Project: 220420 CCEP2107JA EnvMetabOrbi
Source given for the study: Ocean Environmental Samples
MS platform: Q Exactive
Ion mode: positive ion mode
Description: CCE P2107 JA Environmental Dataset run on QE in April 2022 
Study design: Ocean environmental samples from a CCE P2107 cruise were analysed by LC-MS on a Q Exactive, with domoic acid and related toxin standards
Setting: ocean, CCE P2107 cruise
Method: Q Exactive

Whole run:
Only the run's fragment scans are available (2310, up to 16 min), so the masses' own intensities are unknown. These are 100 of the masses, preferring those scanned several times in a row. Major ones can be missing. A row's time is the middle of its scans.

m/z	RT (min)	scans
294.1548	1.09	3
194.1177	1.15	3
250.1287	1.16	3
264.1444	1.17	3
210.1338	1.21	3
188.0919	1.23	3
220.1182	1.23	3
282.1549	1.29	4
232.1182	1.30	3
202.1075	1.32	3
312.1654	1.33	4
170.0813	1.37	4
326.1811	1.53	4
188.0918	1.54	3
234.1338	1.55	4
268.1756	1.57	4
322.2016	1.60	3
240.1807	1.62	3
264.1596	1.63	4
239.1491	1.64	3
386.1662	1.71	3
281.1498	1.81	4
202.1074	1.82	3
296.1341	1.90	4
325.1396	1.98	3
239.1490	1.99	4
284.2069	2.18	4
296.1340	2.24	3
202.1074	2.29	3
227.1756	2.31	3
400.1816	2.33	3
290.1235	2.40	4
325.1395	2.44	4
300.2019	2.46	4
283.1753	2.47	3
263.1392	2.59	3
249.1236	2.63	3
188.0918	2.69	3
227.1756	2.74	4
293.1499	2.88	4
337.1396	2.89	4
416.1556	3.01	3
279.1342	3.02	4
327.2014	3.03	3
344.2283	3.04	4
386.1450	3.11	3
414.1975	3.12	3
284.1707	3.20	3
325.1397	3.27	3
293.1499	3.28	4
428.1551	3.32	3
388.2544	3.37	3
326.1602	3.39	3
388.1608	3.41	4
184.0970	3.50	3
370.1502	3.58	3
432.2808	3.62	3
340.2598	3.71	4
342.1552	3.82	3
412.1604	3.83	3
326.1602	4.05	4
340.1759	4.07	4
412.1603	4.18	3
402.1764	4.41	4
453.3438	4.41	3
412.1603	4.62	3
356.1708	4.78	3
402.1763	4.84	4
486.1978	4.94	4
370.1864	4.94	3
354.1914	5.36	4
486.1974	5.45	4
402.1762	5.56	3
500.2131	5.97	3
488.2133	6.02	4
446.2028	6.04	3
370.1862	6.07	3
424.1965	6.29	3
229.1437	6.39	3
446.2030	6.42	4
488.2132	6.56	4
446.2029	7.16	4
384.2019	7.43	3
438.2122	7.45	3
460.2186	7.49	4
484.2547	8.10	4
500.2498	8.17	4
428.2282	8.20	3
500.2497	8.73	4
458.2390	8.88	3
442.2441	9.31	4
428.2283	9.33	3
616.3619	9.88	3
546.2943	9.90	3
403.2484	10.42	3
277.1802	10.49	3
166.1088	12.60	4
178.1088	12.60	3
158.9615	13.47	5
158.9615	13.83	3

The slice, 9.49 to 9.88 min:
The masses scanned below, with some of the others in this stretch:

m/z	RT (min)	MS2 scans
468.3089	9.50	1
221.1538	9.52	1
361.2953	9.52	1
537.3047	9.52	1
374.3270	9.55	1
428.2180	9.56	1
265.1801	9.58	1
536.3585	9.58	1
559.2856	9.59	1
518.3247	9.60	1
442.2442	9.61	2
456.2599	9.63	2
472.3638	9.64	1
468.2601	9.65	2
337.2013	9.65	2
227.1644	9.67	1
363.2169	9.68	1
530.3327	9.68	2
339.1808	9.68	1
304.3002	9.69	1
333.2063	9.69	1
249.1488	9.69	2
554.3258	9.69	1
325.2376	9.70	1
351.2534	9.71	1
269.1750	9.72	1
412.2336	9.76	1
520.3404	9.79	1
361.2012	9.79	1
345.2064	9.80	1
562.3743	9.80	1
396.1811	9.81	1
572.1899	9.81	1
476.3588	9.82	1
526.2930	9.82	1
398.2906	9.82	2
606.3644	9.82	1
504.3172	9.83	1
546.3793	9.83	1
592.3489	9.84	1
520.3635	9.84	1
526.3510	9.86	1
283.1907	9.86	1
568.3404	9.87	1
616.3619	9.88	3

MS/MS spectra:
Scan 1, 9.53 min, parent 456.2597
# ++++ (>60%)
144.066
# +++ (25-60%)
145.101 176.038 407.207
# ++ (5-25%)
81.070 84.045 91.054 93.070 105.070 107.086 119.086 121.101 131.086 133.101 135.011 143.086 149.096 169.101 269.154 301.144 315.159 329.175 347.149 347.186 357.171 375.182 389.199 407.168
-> Best ion formula, uncertain: C23H38NO8+. Estimated probability 0.79.
Annotated peaks:
  81.070 = C6H9+
  84.045 = C4H6NO+
  91.054 = C7H7+
  93.070 = C7H9+
  105.070 = C8H9+
  107.086 = C8H11+
  119.086 = C9H11+
  121.101 = C9H13+
  131.086 = C10H11+
  133.101 = C10H13+
  143.086 = C11H11+
  144.066 = C6H10NO3+
  145.101 = C11H13+
  149.096 = C10H13O+
  169.101 = C13H13+
  329.175 = C20H25O4+
  347.186 = C20H27O5+
  357.171 = C21H25O5+
  375.182 = C21H27O6+
  407.207 = C22H31O7+

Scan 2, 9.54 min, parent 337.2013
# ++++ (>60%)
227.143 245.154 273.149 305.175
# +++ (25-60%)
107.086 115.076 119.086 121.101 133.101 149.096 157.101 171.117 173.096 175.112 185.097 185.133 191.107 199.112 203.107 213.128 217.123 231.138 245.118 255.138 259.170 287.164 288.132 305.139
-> Composition C19H29O5+; not identified further. Estimated probability 0.99.
Annotated peaks:
  107.086 = C8H11+
  115.076 = C6H11O2+
  119.086 = C9H11+
  121.101 = C9H13+
  133.101 = C10H13+
  149.096 = C10H13O+ (loss of C9H16O4)
  157.101 = C12H13+ (loss of C7H16O5)
  171.117 = C13H15+ (loss of C6H14O5)
  173.096 = C12H13O+ (loss of C7H16O4)
  175.112 = C12H15O+ (loss of C7H14O4)
  185.097 = C13H13O+
  185.133 = C14H17+ (loss of C5H12O5)
  191.107 = C12H15O2+ (loss of C7H14O3)
  203.107 = C13H15O2+ (loss of C6H14O3)
  217.123 = C14H17O2+ (loss of C5H12O3)
  227.143 = C16H19O+
  231.138 = C15H19O2+ (loss of C4H10O3)
  245.154 = C16H21O2+ (loss of C3H8O3)
  255.138 = C17H19O2+
  259.170 = C17H23O2+ (loss of C2H6O3)
  273.149 = C17H21O3+
  287.164 = C18H23O3+
  305.175 = C18H25O4+ (loss of CH4O)

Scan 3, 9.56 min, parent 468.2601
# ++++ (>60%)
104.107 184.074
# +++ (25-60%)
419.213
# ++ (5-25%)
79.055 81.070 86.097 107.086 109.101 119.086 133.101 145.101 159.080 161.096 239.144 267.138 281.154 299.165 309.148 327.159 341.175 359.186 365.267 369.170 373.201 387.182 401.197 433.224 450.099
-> Neutral losses: H2O + NH3 to 433.224. By mass alone: 145.101 C11H13+, 133.101 C10H13+, 119.086 C9H11+, 109.101 C8H13+, 107.086 C8H11+, 104.107 C5H14NO+, 86.097 C5H12N+, 81.070 C6H9+, 79.055 C6H7+. Commonly read as 104.107 (choline), though other structures fit.

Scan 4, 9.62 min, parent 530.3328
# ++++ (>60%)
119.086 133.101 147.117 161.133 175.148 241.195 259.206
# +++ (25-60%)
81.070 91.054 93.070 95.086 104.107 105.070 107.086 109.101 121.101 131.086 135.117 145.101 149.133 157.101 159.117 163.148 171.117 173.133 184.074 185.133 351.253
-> Candidate ion formulas, none certain: C27H48NO9+, score 0.87. Assuming C27H48NO9+: assigned product ions: 351.253 C21H35O4+, 259.206 C18H27O+, 241.195 C18H25+, 185.133 C14H17+, 175.148 C13H19+, 173.133 C13H17+, 171.117 C13H15+, 163.148 C12H19+, 161.133 C12H17+, 159.117 C12H15+, 157.101 C12H13+, 149.133 C11H17+, 147.117 C11H15+, 145.101 C11H13+, 135.117 C10H15+, 133.101 C10H13+, 131.086 C10H11+, 121.101 C9H13+, 119.086 C9H11+, 109.101 C8H13+, 107.086 C8H11+, 105.070 C8H9+, 95.086 C7H11+, 93.070 C7H9+, 91.054 C7H7+, 81.070 C6H9+.

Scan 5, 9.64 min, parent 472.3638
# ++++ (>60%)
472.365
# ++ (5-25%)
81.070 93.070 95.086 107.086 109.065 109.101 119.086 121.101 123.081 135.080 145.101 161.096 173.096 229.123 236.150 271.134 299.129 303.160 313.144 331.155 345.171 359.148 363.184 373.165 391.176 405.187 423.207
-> Best ion formula, uncertain: C26H50NO6+. This spectrum alone may not be enough to confirm it. Estimated probability 0.53.
Annotated peaks:
  81.070 = C6H9+
  93.070 = C7H9+
  95.086 = C7H11+
  107.086 = C8H11+
  109.065 = C7H9O+
  109.101 = C8H13+
  119.086 = C9H11+
  121.101 = C9H13+
  123.081 = C8H11O+
  135.080 = C9H11O+
  145.101 = C11H13+
  161.096 = C11H13O+
  173.096 = C12H13O+
  229.123 = C15H17O2+
  236.150 = C10H22NO5+
  472.365 = C26H50NO6+ (precursor)

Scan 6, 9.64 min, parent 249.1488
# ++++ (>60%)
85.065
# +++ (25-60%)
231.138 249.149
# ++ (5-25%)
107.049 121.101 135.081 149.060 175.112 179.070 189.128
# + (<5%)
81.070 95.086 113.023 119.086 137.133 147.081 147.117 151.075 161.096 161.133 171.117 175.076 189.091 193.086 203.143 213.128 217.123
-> Ion C15H21O3+, likely [M+H]+ of C15H20O3; structure open. Estimated probability 0.90.
Annotated peaks:
  85.065 = C5H9O+ (loss of C10H12O2)
  107.049 = C7H7O+ (loss of C8H14O2)
  121.101 = C9H13+ (loss of C6H8O3)
  135.081 = C9H11O+ (loss of C6H10O2)
  149.060 = C9H9O2+ (loss of C6H12O)
  175.076 = C11H11O2+ (loss of C4H10O)
  175.112 = C12H15O+ (loss of C3H6O2)
  179.070 = C10H11O3+ (loss of C5H10)
  189.128 = C13H17O+ (loss of C2H4O2)
  217.123 = C14H17O2+ (loss of CH4O)
  231.138 = C15H19O2+ (loss of H2O)
  249.149 = C15H21O3+ (precursor)

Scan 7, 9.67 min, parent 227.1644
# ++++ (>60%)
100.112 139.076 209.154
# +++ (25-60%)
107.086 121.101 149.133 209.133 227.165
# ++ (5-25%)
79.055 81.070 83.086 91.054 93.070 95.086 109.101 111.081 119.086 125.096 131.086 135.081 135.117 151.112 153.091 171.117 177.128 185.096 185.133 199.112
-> Ion C13H23O3+, likely [M+H]+ of C13H22O3; structure open. Estimated probability 0.88.
Annotated peaks:
  79.055 = C6H7+ (loss of C7H16O3)
  81.070 = C6H9+ (loss of C7H14O3)
  83.086 = C6H11+ (loss of C7H12O3)
  91.054 = C7H7+
  93.070 = C7H9+ (loss of C6H14O3)
  95.086 = C7H11+ (loss of C6H12O3)
  107.086 = C8H11+ (loss of C5H12O3)
  109.101 = C8H13+ (loss of C5H10O3)
  111.081 = C7H11O+ (loss of C6H12O2)
  119.086 = C9H11+
  121.101 = C9H13+ (loss of C4H10O3)
  125.096 = C8H13O+ (loss of C5H10O2)
  131.086 = C10H11+
  135.117 = C10H15+ (loss of C3H8O3)
  139.076 = C8H11O2+ (loss of C5H12O)
  149.133 = C11H17+ (loss of C2H6O3)
  151.112 = C10H15O+ (loss of C3H8O2)
  153.091 = C9H13O2+ (loss of C4H10O)
  177.128 = C12H17O+
  209.154 = C13H21O2+ (loss of H2O)
  227.165 = C13H23O3+ (precursor)

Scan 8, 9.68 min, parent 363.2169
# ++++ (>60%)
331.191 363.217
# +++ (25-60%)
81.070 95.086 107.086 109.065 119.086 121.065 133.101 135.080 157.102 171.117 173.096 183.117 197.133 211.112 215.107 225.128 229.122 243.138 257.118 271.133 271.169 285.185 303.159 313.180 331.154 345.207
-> Composition C21H31O5+; not identified further. Estimated probability 1.00.
Annotated peaks:
  81.070 = C6H9+
  95.086 = C7H11+
  107.086 = C8H11+
  109.065 = C7H9O+
  119.086 = C9H11+
  121.065 = C8H9O+
  133.101 = C10H13+
  135.080 = C9H11O+
  157.102 = C12H13+
  171.117 = C13H15+ (loss of C8H16O5)
  173.096 = C12H13O+ (loss of C9H18O4)
  183.117 = C14H15+ (loss of C7H16O5)
  197.133 = C15H17+ (loss of C6H14O5)
  215.107 = C14H15O2+ (loss of C7H16O3)
  229.122 = C15H17O2+ (loss of C6H14O3)
  243.138 = C16H19O2+ (loss of C5H12O3)
  271.169 = C18H23O2+ (loss of C3H8O3)
  285.185 = C19H25O2+ (loss of C2H6O3)
  303.159 = C18H23O4+ (loss of C3H8O)
  313.180 = C20H25O3+
  331.191 = C20H27O4+ (loss of CH4O)
  345.207 = C21H29O4+ (loss of H2O)
  363.217 = C21H31O5+ (precursor)

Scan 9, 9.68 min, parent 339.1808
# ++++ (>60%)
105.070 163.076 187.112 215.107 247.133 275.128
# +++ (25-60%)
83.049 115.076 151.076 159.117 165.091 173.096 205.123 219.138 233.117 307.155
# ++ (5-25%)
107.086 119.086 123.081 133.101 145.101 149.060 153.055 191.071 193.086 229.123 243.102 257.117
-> Ion C18H27O6+, likely [M+H]+ of C18H26O6; structure open. Estimated probability 0.87.
Annotated peaks:
  83.049 = C5H7O+
  105.070 = C8H9+
  107.086 = C8H11+
  115.076 = C6H11O2+
  119.086 = C9H11+
  123.081 = C8H11O+
  133.101 = C10H13+
  145.101 = C11H13+ (loss of C7H14O6)
  149.060 = C9H9O2+ (loss of C9H18O4)
  151.076 = C9H11O2+ (loss of C9H16O4)
  153.055 = C8H9O3+ (loss of C10H18O3)
  159.117 = C12H15+ (loss of C6H12O6)
  163.076 = C10H11O2+ (loss of C8H16O4)
  165.091 = C10H13O2+ (loss of C8H14O4)
  173.096 = C12H13O+ (loss of C6H14O5)
  187.112 = C13H15O+ (loss of C5H12O5)
  191.071 = C11H11O3+ (loss of C7H16O3)
  193.086 = C11H13O3+ (loss of C7H14O3)
  205.123 = C13H17O2+ (loss of C5H10O4)
  219.138 = C14H19O2+ (loss of C4H8O4)
  229.123 = C15H17O2+
  233.117 = C14H17O3+ (loss of C4H10O3)
  243.102 = C15H15O3+
  247.133 = C15H19O3+ (loss of C3H8O3)
  257.117 = C16H17O3+
  275.128 = C16H19O4+
  307.155 = C17H23O5+ (loss of CH4O)

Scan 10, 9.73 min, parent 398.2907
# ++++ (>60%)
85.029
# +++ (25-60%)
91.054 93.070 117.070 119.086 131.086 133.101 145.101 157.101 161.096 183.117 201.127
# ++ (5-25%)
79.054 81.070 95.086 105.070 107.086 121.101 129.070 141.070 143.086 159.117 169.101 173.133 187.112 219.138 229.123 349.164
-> Composition C22H40NO5+; not identified further. Estimated probability 1.00.
Annotated peaks:
  79.054 = C6H7+
  81.070 = C6H9+
  85.029 = C4H5O2+
  91.054 = C7H7+
  93.070 = C7H9+
  95.086 = C7H11+
  105.070 = C8H9+
  107.086 = C8H11+
  117.070 = C9H9+
  119.086 = C9H11+
  121.101 = C9H13+
  129.070 = C10H9+
  131.086 = C10H11+
  133.101 = C10H13+
  141.070 = C11H9+
  143.086 = C11H11+
  145.101 = C11H13+
  157.101 = C12H13+
  159.117 = C12H15+
  161.096 = C11H13O+
  169.101 = C13H13+
  173.133 = C13H17+
  183.117 = C14H15+
  187.112 = C13H15O+
  201.127 = C14H17O+

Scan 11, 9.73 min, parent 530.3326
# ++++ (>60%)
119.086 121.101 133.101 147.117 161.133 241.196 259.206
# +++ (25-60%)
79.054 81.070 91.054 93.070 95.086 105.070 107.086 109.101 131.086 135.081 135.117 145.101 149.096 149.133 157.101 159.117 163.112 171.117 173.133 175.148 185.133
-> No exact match. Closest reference: a known compound, C=C1C(OC2OC(CO)C(O)C(O)C2O)CC2C(C)(C)C(O)CCC2(C)C1CCC(C)=CCO ([M+NH4]+ 502.3374), shifted by +27.9949 (+CO). Likely C27H44O9, observed as [M+NH4]+. The scaffold is a hypothesis.
Annotated peaks:
  79.054 = C6H7+
  81.070 = C6H9+
  91.054 = C7H7+
  93.070 = C7H9+
  95.086 = C7H11+
  105.070 = C8H9+
  107.086 = C8H11+
  109.101 = C8H13+
  119.086 = C9H11+
  121.101 = C9H13+
  131.086 = C10H11+
  133.101 = C10H13+
  135.081 = C9H11O+
  135.117 = C10H15+
  145.101 = C11H13+
  147.117 = C11H15+
  149.096 = C10H13O+
  149.133 = C11H17+
  157.101 = C12H13+
  159.117 = C12H15+
  161.133 = C12H17+
  163.112 = C11H15O+
  171.117 = C13H15+
  173.133 = C13H17+
  175.148 = C13H19+
  185.133 = C14H17+
  241.196 = C18H25+

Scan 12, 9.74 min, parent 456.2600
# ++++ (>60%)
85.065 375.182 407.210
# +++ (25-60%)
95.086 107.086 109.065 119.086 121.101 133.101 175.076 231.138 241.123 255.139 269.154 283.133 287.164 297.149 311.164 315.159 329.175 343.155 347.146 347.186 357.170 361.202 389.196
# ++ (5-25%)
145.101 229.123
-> Ion C23H38NO8+, likely [M+NH4]+ of C23H34O8; structure open. Estimated probability 0.96.
Annotated peaks:
  85.065 = C5H9O+
  95.086 = C7H11+
  107.086 = C8H11+
  109.065 = C7H9O+
  119.086 = C9H11+
  121.101 = C9H13+
  133.101 = C10H13+
  145.101 = C11H13+
  175.076 = C11H11O2+
  229.123 = C15H17O2+
  231.138 = C15H19O2+
  241.123 = C16H17O2+
  311.164 = C20H23O3+
  329.175 = C20H25O4+
  343.155 = C20H23O5+
  347.186 = C20H27O5+
  357.170 = C21H25O5+
  361.202 = C21H29O5+
  375.182 = C21H27O6+
  389.196 = C22H29O6+

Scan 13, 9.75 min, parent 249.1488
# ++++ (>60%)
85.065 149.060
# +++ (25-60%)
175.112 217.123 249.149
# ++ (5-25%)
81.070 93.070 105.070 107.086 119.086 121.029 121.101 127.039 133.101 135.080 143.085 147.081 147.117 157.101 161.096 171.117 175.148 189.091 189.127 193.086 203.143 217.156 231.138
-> Composition C15H21O3+; not identified further. Estimated probability 1.00.
Annotated peaks:
  81.070 = C6H9+ (loss of C9H12O3)
  85.065 = C5H9O+ (loss of C10H12O2)
  93.070 = C7H9+ (loss of C8H12O3)
  105.070 = C8H9+ (loss of C7H12O3)
  107.086 = C8H11+ (loss of C7H10O3)
  119.086 = C9H11+ (loss of C6H10O3)
  121.029 = C7H5O2+ (loss of C8H16O)
  121.101 = C9H13+ (loss of C6H8O3)
  127.039 = C6H7O3+ (loss of C9H14)
  133.101 = C10H13+ (loss of C5H8O3)
  135.080 = C9H11O+ (loss of C6H10O2)
  143.085 = C11H11+ (loss of C4H10O3)
  147.081 = C10H11O+ (loss of C5H10O2)
  147.117 = C11H15+ (loss of C4H6O3)
  149.060 = C9H9O2+ (loss of C6H12O)
  157.101 = C12H13+ (loss of C3H8O3)
  161.096 = C11H13O+ (loss of C4H8O2)
  171.117 = C13H15+ (loss of C2H6O3)
  175.112 = C12H15O+ (loss of C3H6O2)
  175.148 = C13H19+ (loss of C2H2O3)
  189.091 = C12H13O2+ (loss of C3H8O)
  189.127 = C13H17O+ (loss of C2H4O2)
  193.086 = C11H13O3+ (loss of C4H8)
  203.143 = C14H19O+ (loss of CH2O2)
  217.123 = C14H17O2+ (loss of CH4O)
  231.138 = C15H19O2+ (loss of H2O)
  249.149 = C15H21O3+ (precursor)

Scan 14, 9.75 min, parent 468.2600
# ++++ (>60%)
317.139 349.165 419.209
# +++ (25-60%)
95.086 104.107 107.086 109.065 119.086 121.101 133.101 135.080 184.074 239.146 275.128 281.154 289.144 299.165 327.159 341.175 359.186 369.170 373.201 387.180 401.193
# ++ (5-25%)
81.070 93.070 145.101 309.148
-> Composition C24H38NO8+; not identified further. Estimated probability 1.00.
Annotated peaks:
  81.070 = C6H9+
  93.070 = C7H9+
  95.086 = C7H11+
  107.086 = C8H11+
  109.065 = C7H9O+
  119.086 = C9H11+
  121.101 = C9H13+
  133.101 = C10H13+
  135.080 = C9H11O+
  145.101 = C11H13+
  275.128 = C16H19O4+ (loss of C8H19NO4)
  289.144 = C17H21O4+ (loss of C7H17NO4)
  341.175 = C21H25O4+
  349.165 = C19H25O6+ (loss of C5H13NO2)
  359.186 = C21H27O5+
  369.170 = C22H25O5+
  373.201 = C22H29O5+
  387.180 = C22H27O6+

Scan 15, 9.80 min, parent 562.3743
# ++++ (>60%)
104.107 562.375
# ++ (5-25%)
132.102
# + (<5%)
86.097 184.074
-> [M+H]+ of C32H51NO7; a weak lead is LDGCC 22:6, CCC=CCC=CCC=CCC=CCC=CCC=CCCC(=O)OCC(O)COC(OCC[N+](C)(C)C)C(=O)[O-] or something close to it. Estimated probability 0.67.
Annotated peaks:
  104.107 = C5H14NO+
  132.102 = C6H14NO2+
  562.375 = C32H52NO7+ (precursor)

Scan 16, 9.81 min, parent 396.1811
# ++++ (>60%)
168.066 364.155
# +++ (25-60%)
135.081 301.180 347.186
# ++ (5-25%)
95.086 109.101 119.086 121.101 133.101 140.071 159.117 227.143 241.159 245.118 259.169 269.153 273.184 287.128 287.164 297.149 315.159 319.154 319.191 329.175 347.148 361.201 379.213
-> Neutral losses: CH4O to 364.155. Candidate ion formulas, none certain: C23H26NO5+, score 0.73. The first would be C23H25NO5 as [M+H]+. Assuming C23H26NO5+: assigned product ions: 364.155 C22H22NO4+, 329.175 C20H25O4+, 319.154 C18H23O5+, 315.159 C19H23O4+, 297.149 C19H21O3+, 287.164 C18H23O3+, 287.128 C17H19O4+, 269.153 C18H21O2+, 259.169 C17H23O2+, 245.118 C15H17O3+, 241.159 C17H21O+, 227.143 C16H19O+, 168.066 C8H10NO3+, 159.117 C12H15+, 140.071 C7H10NO2+, 135.081 C9H11O+, 133.101 C10H13+, 121.101 C9H13+, 119.086 C9H11+, 109.101 C8H13+, 95.086 C7H11+.

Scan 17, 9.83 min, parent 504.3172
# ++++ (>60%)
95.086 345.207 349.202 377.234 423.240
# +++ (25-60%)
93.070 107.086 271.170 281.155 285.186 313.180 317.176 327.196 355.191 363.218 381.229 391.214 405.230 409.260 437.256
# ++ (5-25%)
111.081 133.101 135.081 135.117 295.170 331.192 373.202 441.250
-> Best ion formula, uncertain: C25H46NO9+. Estimated probability 0.85.
Annotated peaks:
  93.070 = C7H9+
  95.086 = C7H11+
  107.086 = C8H11+
  111.081 = C7H11O+
  133.101 = C10H13+
  135.081 = C9H11O+
  135.117 = C10H15+
  271.170 = C18H23O2+
  373.202 = C22H29O5+
  377.234 = C22H33O5+
  409.260 = C23H37O6+
  441.250 = C23H37O8+

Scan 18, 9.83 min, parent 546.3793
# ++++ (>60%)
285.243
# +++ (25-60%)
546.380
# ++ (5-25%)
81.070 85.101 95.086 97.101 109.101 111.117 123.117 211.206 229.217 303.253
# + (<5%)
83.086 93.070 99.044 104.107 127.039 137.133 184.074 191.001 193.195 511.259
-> Best ion formula, uncertain: C32H52NO6+. A better scan would help confirm this. Estimated probability 0.80.
Annotated peaks:
  81.070 = C6H9+
  83.086 = C6H11+
  85.101 = C6H13+
  95.086 = C7H11+
  97.101 = C7H13+
  109.101 = C8H13+
  111.117 = C8H15+
  123.117 = C9H15+
  137.133 = C10H17+
  211.206 = C14H27O+
  229.217 = C14H29O2+
  285.243 = C17H33O3+
  303.253 = C17H35O4+
  546.380 = C32H52NO6+ (precursor)

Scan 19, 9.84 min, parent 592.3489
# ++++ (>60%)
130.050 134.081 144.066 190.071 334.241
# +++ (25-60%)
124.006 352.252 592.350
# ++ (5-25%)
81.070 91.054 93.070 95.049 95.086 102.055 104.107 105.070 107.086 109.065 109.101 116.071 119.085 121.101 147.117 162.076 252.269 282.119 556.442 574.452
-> Best ion formula, uncertain: C32H50NO9+. A better scan would help confirm this. Estimated probability 0.74.
Annotated peaks:
  81.070 = C6H9+
  91.054 = C7H7+
  93.070 = C7H9+
  95.049 = C6H7O+
  95.086 = C7H11+
  102.055 = C4H8NO2+
  104.107 = C5H14NO+
  105.070 = C8H9+
  107.086 = C8H11+
  109.065 = C7H9O+
  109.101 = C8H13+
  116.071 = C5H10NO2+
  119.085 = C9H11+
  121.101 = C9H13+
  130.050 = C5H8NO3+
  134.081 = C5H12NO3+
  144.066 = C6H10NO3+
  147.117 = C11H15+
  162.076 = C6H12NO4+
  190.071 = C7H12NO5+
  252.269 = C17H34N+
  282.119 = C10H20NO8+
  592.350 = C32H50NO9+ (precursor)

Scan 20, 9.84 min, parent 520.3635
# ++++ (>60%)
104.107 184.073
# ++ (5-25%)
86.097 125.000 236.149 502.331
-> Candidate ion formulas, none certain: C30H50NO6+, score 0.88. Assuming C30H50NO6+: fragment formulas: 236.149 C10H22NO5+, 104.107 C5H14NO+, 86.097 C5H12N+.

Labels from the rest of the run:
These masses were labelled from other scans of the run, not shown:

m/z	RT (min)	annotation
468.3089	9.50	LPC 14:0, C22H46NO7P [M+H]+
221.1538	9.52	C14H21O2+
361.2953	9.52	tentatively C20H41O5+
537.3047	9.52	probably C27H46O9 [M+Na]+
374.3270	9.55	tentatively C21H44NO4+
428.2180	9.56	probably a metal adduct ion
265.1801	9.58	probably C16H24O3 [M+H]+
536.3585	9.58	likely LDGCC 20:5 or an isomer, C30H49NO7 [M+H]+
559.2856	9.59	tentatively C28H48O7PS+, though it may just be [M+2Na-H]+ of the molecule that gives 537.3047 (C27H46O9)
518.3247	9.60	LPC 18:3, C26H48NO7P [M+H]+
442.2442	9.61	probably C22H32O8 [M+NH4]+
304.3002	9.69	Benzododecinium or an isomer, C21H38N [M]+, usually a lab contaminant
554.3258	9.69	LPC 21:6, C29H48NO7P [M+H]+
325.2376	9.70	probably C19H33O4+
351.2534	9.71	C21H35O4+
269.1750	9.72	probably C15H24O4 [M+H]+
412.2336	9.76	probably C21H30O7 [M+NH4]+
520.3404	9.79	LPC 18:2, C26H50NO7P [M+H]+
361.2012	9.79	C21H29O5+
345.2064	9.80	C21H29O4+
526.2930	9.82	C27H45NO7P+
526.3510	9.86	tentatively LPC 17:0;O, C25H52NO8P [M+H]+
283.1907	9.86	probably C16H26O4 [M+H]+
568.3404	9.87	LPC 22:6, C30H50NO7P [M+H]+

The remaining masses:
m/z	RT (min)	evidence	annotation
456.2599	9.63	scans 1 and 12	probably C23H34O8 [M+NH4]+
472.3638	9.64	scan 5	tentatively C26H50NO6+
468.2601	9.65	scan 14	C24H38NO8+
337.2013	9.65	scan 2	C19H29O5+
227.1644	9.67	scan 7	probably C13H22O3 [M+H]+
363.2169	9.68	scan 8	C21H31O5+
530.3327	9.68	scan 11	probably C27H44O9 [M+NH4]+
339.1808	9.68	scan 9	probably C18H26O6 [M+H]+
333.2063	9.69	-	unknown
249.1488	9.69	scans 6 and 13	probably C15H20O3 [M+H]+
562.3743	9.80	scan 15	tentatively LDGCC 22:6 or an isomer, C32H51NO7 [M+H]+
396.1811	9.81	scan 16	unknown
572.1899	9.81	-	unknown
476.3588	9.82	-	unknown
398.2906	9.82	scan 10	C22H40NO5+
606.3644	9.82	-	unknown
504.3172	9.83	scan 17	tentatively C25H46NO9+
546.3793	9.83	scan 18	tentatively C32H52NO6+
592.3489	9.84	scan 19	tentatively C32H50NO9+
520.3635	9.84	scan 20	unknown
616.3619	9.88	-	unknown